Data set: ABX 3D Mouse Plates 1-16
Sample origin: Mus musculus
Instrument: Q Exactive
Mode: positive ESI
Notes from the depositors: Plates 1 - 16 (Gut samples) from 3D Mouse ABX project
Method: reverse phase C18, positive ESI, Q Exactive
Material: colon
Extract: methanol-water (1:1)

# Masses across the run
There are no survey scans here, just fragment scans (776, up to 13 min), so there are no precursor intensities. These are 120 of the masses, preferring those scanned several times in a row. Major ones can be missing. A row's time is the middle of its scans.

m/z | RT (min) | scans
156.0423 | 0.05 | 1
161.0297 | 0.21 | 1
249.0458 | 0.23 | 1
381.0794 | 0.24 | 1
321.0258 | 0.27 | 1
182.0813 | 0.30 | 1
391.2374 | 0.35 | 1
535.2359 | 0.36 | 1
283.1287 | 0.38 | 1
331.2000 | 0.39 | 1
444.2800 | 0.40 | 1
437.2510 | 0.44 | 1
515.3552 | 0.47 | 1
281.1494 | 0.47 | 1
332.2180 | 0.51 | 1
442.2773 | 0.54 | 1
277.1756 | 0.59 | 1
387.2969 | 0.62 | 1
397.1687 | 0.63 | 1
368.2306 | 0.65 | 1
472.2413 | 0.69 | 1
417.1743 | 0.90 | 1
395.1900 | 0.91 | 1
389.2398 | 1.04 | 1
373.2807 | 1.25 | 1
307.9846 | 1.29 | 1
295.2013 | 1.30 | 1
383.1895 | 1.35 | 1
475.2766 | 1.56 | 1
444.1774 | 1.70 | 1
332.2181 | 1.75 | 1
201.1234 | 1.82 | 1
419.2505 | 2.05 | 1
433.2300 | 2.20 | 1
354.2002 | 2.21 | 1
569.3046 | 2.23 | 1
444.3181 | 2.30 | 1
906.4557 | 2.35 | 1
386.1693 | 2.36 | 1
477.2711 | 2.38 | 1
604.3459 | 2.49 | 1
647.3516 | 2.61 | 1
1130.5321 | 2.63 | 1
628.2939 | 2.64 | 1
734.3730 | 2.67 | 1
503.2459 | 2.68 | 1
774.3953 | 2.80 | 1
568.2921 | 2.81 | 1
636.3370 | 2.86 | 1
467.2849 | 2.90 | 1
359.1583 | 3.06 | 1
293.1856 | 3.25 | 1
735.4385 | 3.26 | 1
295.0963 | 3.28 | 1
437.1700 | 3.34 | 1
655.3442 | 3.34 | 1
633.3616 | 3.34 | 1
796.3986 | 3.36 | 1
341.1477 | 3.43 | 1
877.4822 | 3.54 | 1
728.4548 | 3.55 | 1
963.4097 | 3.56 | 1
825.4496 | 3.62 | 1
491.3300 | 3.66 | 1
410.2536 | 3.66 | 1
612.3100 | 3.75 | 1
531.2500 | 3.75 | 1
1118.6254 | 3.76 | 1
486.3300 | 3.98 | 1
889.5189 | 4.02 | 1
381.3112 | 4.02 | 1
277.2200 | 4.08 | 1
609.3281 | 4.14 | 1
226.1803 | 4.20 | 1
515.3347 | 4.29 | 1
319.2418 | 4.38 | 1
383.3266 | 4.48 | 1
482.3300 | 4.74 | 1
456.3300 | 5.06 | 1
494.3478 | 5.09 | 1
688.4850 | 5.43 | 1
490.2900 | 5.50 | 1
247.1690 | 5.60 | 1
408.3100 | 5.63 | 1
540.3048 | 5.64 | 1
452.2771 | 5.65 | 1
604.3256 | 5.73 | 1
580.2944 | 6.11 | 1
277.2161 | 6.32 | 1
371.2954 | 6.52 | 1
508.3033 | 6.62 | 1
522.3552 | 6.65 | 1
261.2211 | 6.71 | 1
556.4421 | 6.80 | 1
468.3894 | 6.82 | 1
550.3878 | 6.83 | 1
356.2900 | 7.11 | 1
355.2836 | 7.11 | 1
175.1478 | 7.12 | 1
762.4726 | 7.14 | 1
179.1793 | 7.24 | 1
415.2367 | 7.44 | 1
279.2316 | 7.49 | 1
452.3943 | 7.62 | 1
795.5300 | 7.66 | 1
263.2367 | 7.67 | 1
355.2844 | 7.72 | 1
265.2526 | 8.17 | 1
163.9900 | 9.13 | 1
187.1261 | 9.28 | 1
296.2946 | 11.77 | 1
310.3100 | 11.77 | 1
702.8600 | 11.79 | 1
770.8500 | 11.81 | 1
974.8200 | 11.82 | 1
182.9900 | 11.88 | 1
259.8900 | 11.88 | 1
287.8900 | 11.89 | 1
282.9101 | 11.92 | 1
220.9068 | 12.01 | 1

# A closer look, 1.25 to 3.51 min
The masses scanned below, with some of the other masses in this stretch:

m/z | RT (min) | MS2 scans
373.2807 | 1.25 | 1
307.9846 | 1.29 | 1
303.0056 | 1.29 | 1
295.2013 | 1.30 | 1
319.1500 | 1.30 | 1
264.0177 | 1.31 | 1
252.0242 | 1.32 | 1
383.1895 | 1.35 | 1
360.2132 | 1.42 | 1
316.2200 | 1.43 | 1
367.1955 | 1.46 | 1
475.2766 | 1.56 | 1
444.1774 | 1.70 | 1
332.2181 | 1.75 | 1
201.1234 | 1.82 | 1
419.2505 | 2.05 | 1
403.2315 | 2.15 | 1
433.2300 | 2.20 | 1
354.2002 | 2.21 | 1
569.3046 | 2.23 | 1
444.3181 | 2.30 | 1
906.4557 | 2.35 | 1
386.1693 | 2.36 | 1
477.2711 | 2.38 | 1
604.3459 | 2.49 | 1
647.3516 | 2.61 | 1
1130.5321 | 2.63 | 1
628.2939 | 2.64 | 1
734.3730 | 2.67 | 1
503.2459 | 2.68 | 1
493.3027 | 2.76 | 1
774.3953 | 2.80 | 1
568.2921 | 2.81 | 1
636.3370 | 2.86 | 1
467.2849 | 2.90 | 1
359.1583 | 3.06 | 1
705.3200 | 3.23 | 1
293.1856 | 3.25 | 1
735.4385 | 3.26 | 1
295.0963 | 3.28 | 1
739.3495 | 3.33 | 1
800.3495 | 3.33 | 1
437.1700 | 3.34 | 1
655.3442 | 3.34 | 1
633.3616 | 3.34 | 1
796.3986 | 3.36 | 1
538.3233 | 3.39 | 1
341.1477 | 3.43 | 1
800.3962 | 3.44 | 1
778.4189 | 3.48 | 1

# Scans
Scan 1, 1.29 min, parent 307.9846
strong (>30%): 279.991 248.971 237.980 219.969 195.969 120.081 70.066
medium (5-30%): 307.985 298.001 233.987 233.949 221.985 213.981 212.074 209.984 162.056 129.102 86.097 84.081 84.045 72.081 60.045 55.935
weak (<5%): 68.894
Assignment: Likely inorganic or metal-containing ion.

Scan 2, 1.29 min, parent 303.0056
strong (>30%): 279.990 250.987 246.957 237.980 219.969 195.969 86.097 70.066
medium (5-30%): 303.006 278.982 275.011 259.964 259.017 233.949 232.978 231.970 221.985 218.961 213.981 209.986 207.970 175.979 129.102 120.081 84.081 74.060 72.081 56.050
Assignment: Likely inorganic or metal-containing ion.

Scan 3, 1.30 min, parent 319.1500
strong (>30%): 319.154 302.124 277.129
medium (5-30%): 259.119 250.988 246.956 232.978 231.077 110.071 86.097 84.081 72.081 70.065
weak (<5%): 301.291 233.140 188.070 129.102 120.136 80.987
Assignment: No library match. Tentative formulas, best first: C13H23N2O7+ 0.81; C14H19N6O3+ 0.19. Under C13H23N2O7+: assigned product ions: 302.124 C13H20NO7+, 277.129 C12H21O7+, 231.077 C12H11N2O3+, 188.070 C11H10NO2+, 129.102 C6H13N2O+, 86.097 C5H12N+, 84.081 C5H10N+, 72.081 C4H10N+, 70.065 C4H8N+. Mass differences fit NH3 to 302.124.

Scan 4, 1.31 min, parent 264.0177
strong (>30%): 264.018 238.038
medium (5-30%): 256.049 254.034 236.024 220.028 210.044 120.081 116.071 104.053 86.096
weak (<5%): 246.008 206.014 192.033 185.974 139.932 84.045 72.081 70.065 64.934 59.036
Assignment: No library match. No confident formula. Mass differences fit CO to 236.024, CO2 to 220.028. By mass alone: 84.045 C4H6NO+, 70.065 C4H8N+.

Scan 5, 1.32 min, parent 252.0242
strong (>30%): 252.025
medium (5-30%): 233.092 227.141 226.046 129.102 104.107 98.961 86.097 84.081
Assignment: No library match. No confident formula.

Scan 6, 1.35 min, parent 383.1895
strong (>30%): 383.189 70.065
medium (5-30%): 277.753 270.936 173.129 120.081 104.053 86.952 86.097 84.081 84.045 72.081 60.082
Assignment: C15H28N4NaO6+; most likely C15H28N4O6 as [M+Na]+. No structure assigned. Another ion of the same compound would help confirm this.
Assigned peaks:
- 70.065 = C4H8N+
- 72.081 = C4H10N+
- 84.045 = C4H6NO+
- 84.081 = C5H10N+
- 86.097 = C5H12N+
- 120.081 = C8H10N+
- 173.129 = C8H17N2O2+
- 383.189 = C15H28N4NaO6+ precursor

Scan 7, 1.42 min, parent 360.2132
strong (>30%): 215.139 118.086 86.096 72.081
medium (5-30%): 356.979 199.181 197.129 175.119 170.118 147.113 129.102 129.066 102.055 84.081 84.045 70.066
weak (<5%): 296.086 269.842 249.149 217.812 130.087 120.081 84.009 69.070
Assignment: Tentatively Glu-Ile-Val, CCC(C)C(NC(=O)C(N)CCC(=O)O)C(=O)NC(C(=O)O)C(C)C or a related isomer (C16H29N3O6, [M+H]+). Likely class: Polypeptides.
Assigned peaks:
- 69.070 = C5H9+
- 70.066 = C4H8N+
- 72.081 = C4H10N+
- 84.045 = C4H6NO+
- 84.081 = C5H10N+
- 86.096 = C5H12N+
- 102.055 = C4H8NO2+
- 118.086 = C5H12NO2+
- 120.081 = C8H10N+
- 129.066 = C5H9N2O2+
- 129.102 = C6H13N2O+
- 130.087 = C6H12NO2+
- 147.113 = C6H15N2O2+
- 170.118 = C9H16NO2+ loss of C7H14N2O4
- 197.129 = C10H17N2O2+ loss of C6H13NO4
- 199.181 = C11H23N2O+ loss of C5H7NO5
- 215.139 = C10H19N2O3+ loss of C6H11NO3
- 249.149 = C15H21O3+
Ranked candidates for C16H29N3O6 [M+H]+:
- 0.34 Glu-Ile-Val, CCC(C)C(NC(=O)C(N)CCC(=O)O)C(=O)NC(C(=O)O)C(C)C
- 0.09 Glu-Leu-Val, CC(C)CC(NC(=O)C(N)CCC(=O)O)C(=O)NC(C(=O)O)C(C)C
- 0.57 none of these

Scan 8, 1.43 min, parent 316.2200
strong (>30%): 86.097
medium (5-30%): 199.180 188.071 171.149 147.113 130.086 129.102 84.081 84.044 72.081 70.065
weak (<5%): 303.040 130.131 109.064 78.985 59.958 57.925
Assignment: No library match. No confident formula. By mass alone: 147.113 C6H15N2O2+, 86.097 C5H12N+, 84.081 C5H10N+, 84.044 C4H6NO+, 72.081 C4H10N+, 70.065 C4H8N+. Often a marker: 86.097 (leucine or isoleucine immonium), 70.065 (proline immonium); isomers are possible.

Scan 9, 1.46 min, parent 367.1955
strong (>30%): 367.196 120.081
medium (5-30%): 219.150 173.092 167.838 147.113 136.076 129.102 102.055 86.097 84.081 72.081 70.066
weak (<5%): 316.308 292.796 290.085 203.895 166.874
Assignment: C15H28N4NaO5+; most likely C15H28N4O5 as [M+Na]+. No structure assigned. This scan alone may not settle the call.
Assigned peaks:
- 70.066 = C4H8N+
- 72.081 = C4H10N+
- 84.081 = C5H10N+
- 86.097 = C5H12N+
- 102.055 = C4H8NO2+
- 120.081 = C8H10N+
- 129.102 = C6H13N2O+
- 136.076 = C8H10NO+
- 147.113 = C6H15N2O2+
- 173.092 = C7H13N2O3+ loss of C8H15N2NaO2
- 219.150 = C13H19N2O+
- 367.196 = C15H28N4NaO5+ precursor

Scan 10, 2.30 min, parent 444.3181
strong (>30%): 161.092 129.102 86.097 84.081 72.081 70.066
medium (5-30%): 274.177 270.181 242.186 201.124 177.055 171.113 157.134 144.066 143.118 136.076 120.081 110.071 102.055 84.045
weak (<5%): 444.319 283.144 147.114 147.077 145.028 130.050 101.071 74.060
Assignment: C21H42N5O5+; most likely C21H41N5O5 as [M+H]+. No structure assigned.
Assigned peaks:
- 70.066 = C4H8N+
- 72.081 = C4H10N+
- 84.045 = C4H6NO+
- 84.081 = C5H10N+
- 86.097 = C5H12N+
- 102.055 = C4H8NO2+
- 110.071 = C5H8N3+
- 120.081 = C8H10N+
- 129.102 = C6H13N2O+
- 136.076 = C8H10NO+
- 143.118 = C7H15N2O+
- 144.066 = C6H10NO3+
- 157.134 = C8H17N2O+
- 161.092 = C6H13N2O3+
- 171.113 = C8H15N2O2+
- 177.055 = C10H9O3+
- 201.124 = C9H17N2O3+
- 242.186 = C12H24N3O2+
- 270.181 = C13H24N3O3+ loss of C8H18N2O2
- 274.177 = C12H24N3O4+ loss of C9H18N2O
- 444.319 = C21H42N5O5+ precursor

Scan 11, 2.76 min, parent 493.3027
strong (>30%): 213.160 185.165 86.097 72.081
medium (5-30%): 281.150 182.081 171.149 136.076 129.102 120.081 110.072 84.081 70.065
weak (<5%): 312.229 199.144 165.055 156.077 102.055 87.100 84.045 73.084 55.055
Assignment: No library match. Tentative formulas, best first: C25H41N4O6+ 0.11. By mass alone: 171.149 C9H19N2O+, 136.076 C8H10NO+, 129.102 C6H13N2O+, 120.081 C8H10N+, 110.072 C5H8N3+, 86.097 C5H12N+, 84.081 C5H10N+, 72.081 C4H10N+, 70.065 C4H8N+. Often a marker: 110.072 (histidine immonium), 86.097 (leucine or isoleucine immonium), 70.065 (proline immonium); isomers are possible.

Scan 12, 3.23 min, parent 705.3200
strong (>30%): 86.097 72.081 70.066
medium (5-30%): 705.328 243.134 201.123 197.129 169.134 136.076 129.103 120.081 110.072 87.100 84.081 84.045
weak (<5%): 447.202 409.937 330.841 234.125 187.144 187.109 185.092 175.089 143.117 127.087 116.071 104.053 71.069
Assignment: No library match. Tentative formulas, best first: C30H49N4O15+ 0.09. By mass alone: 169.134 C9H17N2O+, 136.076 C8H10NO+, 129.103 C6H13N2O+, 120.081 C8H10N+, 110.072 C5H8N3+, 86.097 C5H12N+, 84.081 C5H10N+, 84.045 C4H6NO+, 72.081 C4H10N+, 70.066 C4H8N+. Often a marker: 120.081 (phenylalanine immonium), 110.072 (histidine immonium), 86.097 (leucine or isoleucine immonium); isomers are possible.

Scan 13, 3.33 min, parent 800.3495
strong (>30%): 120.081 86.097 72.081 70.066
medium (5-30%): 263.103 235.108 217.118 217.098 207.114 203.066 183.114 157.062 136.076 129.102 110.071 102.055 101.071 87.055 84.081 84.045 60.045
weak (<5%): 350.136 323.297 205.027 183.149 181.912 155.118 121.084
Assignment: Best ion formula, uncertain: C37H50N7O13+. This scan alone may not settle the call.
Assigned peaks:
- 60.045 = C2H6NO+
- 70.066 = C4H8N+
- 72.081 = C4H10N+
- 84.045 = C4H6NO+
- 84.081 = C5H10N+
- 86.097 = C5H12N+
- 87.055 = C3H7N2O+
- 101.071 = C4H9N2O+
- 102.055 = C4H8NO2+
- 110.071 = C5H8N3+
- 120.081 = C8H10N+
- 129.102 = C6H13N2O+
- 136.076 = C8H10NO+
- 155.118 = C8H15N2O+
- 157.062 = C6H9N2O3+
- 183.149 = C10H19N2O+
- 203.066 = C7H11N2O5+
- 207.114 = C11H15N2O2+
- 217.098 = C12H13N2O2+
- 217.118 = C9H17N2O4+
- 235.108 = C12H15N2O3+
- 263.103 = C13H15N2O4+

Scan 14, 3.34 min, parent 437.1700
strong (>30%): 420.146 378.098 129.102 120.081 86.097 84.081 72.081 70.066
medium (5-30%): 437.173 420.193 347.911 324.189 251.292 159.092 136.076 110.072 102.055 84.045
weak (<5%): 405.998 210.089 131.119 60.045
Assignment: Best ion formula, uncertain: C24H25N2O6+. This scan alone may not settle the call.
Assigned peaks:
- 60.045 = C2H6NO+
- 70.066 = C4H8N+
- 72.081 = C4H10N+
- 84.045 = C4H6NO+
- 84.081 = C5H10N+
- 86.097 = C5H12N+
- 102.055 = C4H8NO2+
- 120.081 = C8H10N+
- 129.102 = C6H13N2O+
- 131.119 = C6H15N2O+
- 136.076 = C8H10NO+
- 159.092 = C10H11N2+
- 378.098 = C21H16NO6+ loss of C3H9N
- 420.146 = C24H22NO6+ loss of NH3
- 437.173 = C24H25N2O6+ precursor

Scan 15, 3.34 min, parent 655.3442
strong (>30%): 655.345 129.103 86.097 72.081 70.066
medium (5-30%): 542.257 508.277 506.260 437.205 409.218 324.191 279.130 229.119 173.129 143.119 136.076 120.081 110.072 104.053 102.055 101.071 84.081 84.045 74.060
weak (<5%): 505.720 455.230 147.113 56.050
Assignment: C31H48N6NaO8+; most likely C31H48N6O8 as [M+Na]+. No structure assigned. Another ion of the same compound would help confirm this.
Assigned peaks:
- 56.050 = C3H6N+
- 70.066 = C4H8N+
- 72.081 = C4H10N+
- 74.060 = C3H8NO+
- 84.045 = C4H6NO+
- 84.081 = C5H10N+
- 86.097 = C5H12N+
- 101.071 = C4H9N2O+
- 102.055 = C4H8NO2+
- 110.072 = C5H8N3+
- 120.081 = C8H10N+
- 129.103 = C6H13N2O+
- 136.076 = C8H10NO+
- 143.119 = C7H15N2O+
- 147.113 = C6H15N2O2+
- 173.129 = C8H17N2O2+
- 229.119 = C10H17N2O4+
- 279.130 = C9H19N4O6+
- 455.230 = C24H31N4O5+
- 542.257 = C25H37N5NaO7+ loss of C6H11NO
- 655.345 = C31H48N6NaO8+ precursor

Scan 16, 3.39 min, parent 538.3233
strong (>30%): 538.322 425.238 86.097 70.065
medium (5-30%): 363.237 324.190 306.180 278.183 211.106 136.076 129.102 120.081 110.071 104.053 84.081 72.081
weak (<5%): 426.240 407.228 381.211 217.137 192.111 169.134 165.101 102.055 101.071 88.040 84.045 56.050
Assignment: C24H45N5NaO7+; most likely C24H45N5O7 as [M+Na]+. No structure assigned.
Assigned peaks:
- 56.050 = C3H6N+
- 70.065 = C4H8N+
- 72.081 = C4H10N+
- 84.045 = C4H6NO+
- 84.081 = C5H10N+
- 86.097 = C5H12N+
- 88.040 = C3H6NO2+
- 102.055 = C4H8NO2+
- 110.071 = C5H8N3+
- 120.081 = C8H10N+
- 129.102 = C6H13N2O+
- 136.076 = C8H10NO+
- 165.101 = C7H14N2NaO+
- 169.134 = C9H17N2O+
- 192.111 = C8H15N3NaO+
- 306.180 = C14H25N3NaO3+
- 324.190 = C14H27N3NaO4+
- 381.211 = C16H30N4NaO5+ loss of C8H15NO2
- 407.228 = C18H32N4NaO5+ loss of C6H13NO2
- 425.238 = C18H34N4NaO6+ loss of C6H11NO
- 538.322 = C24H45N5NaO7+ precursor

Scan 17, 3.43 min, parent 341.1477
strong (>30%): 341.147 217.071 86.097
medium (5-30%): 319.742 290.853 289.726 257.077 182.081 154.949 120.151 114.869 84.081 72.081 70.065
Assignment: The ion is C17H22N2NaO4+. This scan alone may not settle the call.
Assigned peaks:
- 70.065 = C4H8N+
- 72.081 = C4H10N+
- 84.081 = C5H10N+
- 86.097 = C5H12N+
- 182.081 = C9H12NO3+ loss of C8H10NNaO
- 217.071 = C10H12NNaO3+•
- 341.147 = C17H22N2NaO4+ precursor
Ranked candidates for C17H22N2O4 [M+Na]+:
- 0.10 Noopept, CCOC(=O)CNC(=O)C1CCCN1C(=O)Cc1ccccc1
- 0.90 none of these

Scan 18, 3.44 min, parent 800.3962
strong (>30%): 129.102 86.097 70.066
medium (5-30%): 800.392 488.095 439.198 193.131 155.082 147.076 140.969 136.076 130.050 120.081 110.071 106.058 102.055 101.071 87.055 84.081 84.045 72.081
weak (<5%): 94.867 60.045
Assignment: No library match. No confident formula. By mass alone: 155.082 C7H11N2O2+, 147.076 C5H11N2O3+, 136.076 C8H10NO+, 130.050 C5H8NO3+, 129.102 C6H13N2O+, 120.081 C8H10N+, 110.071 C5H8N3+, 102.055 C4H8NO2+, 101.071 C4H9N2O+, 87.055 C3H7N2O+, 86.097 C5H12N+, 84.081 C5H10N+, 84.045 C4H6NO+, 72.081 C4H10N+, 70.066 C4H8N+. Often a marker: 120.081 (phenylalanine immonium), 110.071 (histidine immonium), 86.097 (leucine or isoleucine immonium); isomers are possible.

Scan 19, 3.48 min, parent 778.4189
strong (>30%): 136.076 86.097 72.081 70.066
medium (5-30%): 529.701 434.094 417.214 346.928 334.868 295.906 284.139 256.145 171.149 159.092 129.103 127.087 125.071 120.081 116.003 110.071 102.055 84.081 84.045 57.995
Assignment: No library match. No confident formula. By mass alone: 171.149 C9H19N2O+, 159.092 C10H11N2+, 136.076 C8H10NO+, 129.103 C6H13N2O+, 127.087 C6H11N2O+, 125.071 C6H9N2O+, 120.081 C8H10N+, 110.071 C5H8N3+, 102.055 C4H8NO2+, 86.097 C5H12N+, 84.081 C5H10N+, 84.045 C4H6NO+, 72.081 C4H10N+, 70.066 C4H8N+. Often a marker: 136.076 (tyrosine immonium), 120.081 (phenylalanine immonium), 86.097 (leucine or isoleucine immonium); isomers are possible.

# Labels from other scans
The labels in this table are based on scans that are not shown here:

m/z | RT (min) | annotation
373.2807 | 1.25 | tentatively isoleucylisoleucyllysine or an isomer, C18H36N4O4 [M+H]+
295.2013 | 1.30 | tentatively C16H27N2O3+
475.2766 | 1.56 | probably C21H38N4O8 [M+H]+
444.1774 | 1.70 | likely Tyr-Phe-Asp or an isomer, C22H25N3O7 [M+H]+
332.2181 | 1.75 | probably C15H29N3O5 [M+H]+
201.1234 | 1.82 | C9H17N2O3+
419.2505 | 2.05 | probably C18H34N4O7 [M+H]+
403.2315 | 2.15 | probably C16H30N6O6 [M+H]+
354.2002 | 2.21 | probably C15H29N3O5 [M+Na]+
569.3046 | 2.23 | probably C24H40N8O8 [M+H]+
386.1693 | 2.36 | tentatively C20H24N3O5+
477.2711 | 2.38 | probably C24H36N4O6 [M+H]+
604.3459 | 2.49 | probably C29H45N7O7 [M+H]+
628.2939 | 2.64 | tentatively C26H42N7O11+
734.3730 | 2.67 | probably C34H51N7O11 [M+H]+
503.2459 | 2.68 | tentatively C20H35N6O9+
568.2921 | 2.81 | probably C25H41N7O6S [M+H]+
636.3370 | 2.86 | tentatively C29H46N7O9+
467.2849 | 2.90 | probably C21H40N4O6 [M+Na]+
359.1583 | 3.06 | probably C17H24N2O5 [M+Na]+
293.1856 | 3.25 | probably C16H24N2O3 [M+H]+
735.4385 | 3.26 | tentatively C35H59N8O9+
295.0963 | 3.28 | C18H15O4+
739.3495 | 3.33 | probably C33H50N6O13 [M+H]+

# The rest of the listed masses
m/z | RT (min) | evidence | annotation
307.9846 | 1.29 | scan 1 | probably an inorganic or metal-containing ion
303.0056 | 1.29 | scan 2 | probably an inorganic or metal-containing ion
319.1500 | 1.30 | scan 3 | unlabelled
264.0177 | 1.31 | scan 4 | unlabelled
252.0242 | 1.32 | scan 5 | unlabelled
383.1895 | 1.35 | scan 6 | probably C15H28N4O6 [M+Na]+
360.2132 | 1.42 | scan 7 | tentatively Glu-Ile-Val or an isomer, C16H29N3O6 [M+H]+
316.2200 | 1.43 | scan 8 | unlabelled
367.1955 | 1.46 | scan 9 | probably C15H28N4O5 [M+Na]+
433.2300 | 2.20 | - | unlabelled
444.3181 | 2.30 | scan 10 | probably C21H41N5O5 [M+H]+
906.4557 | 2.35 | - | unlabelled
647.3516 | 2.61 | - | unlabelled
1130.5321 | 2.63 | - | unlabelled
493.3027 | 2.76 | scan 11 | unlabelled
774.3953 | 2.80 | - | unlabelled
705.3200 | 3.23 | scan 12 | unlabelled
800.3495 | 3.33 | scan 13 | tentatively C37H50N7O13+
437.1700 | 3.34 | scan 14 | tentatively C24H25N2O6+
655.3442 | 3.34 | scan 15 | probably C31H48N6O8 [M+Na]+
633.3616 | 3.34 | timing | probably [M+H]+ of the molecule that gives 655.3442 (C31H48N6O8)
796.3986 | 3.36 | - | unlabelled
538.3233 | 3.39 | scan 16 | probably C24H45N5O7 [M+Na]+
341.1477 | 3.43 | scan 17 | probably C17H22N2NaO4+
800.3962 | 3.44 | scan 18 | unlabelled
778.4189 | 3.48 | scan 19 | unlabelled

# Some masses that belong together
- At 3.34 min, 2 masses probably come from one molecule, C31H48N6O8: 655.3442 [M+Na]+ and 633.3616 [M+H]+.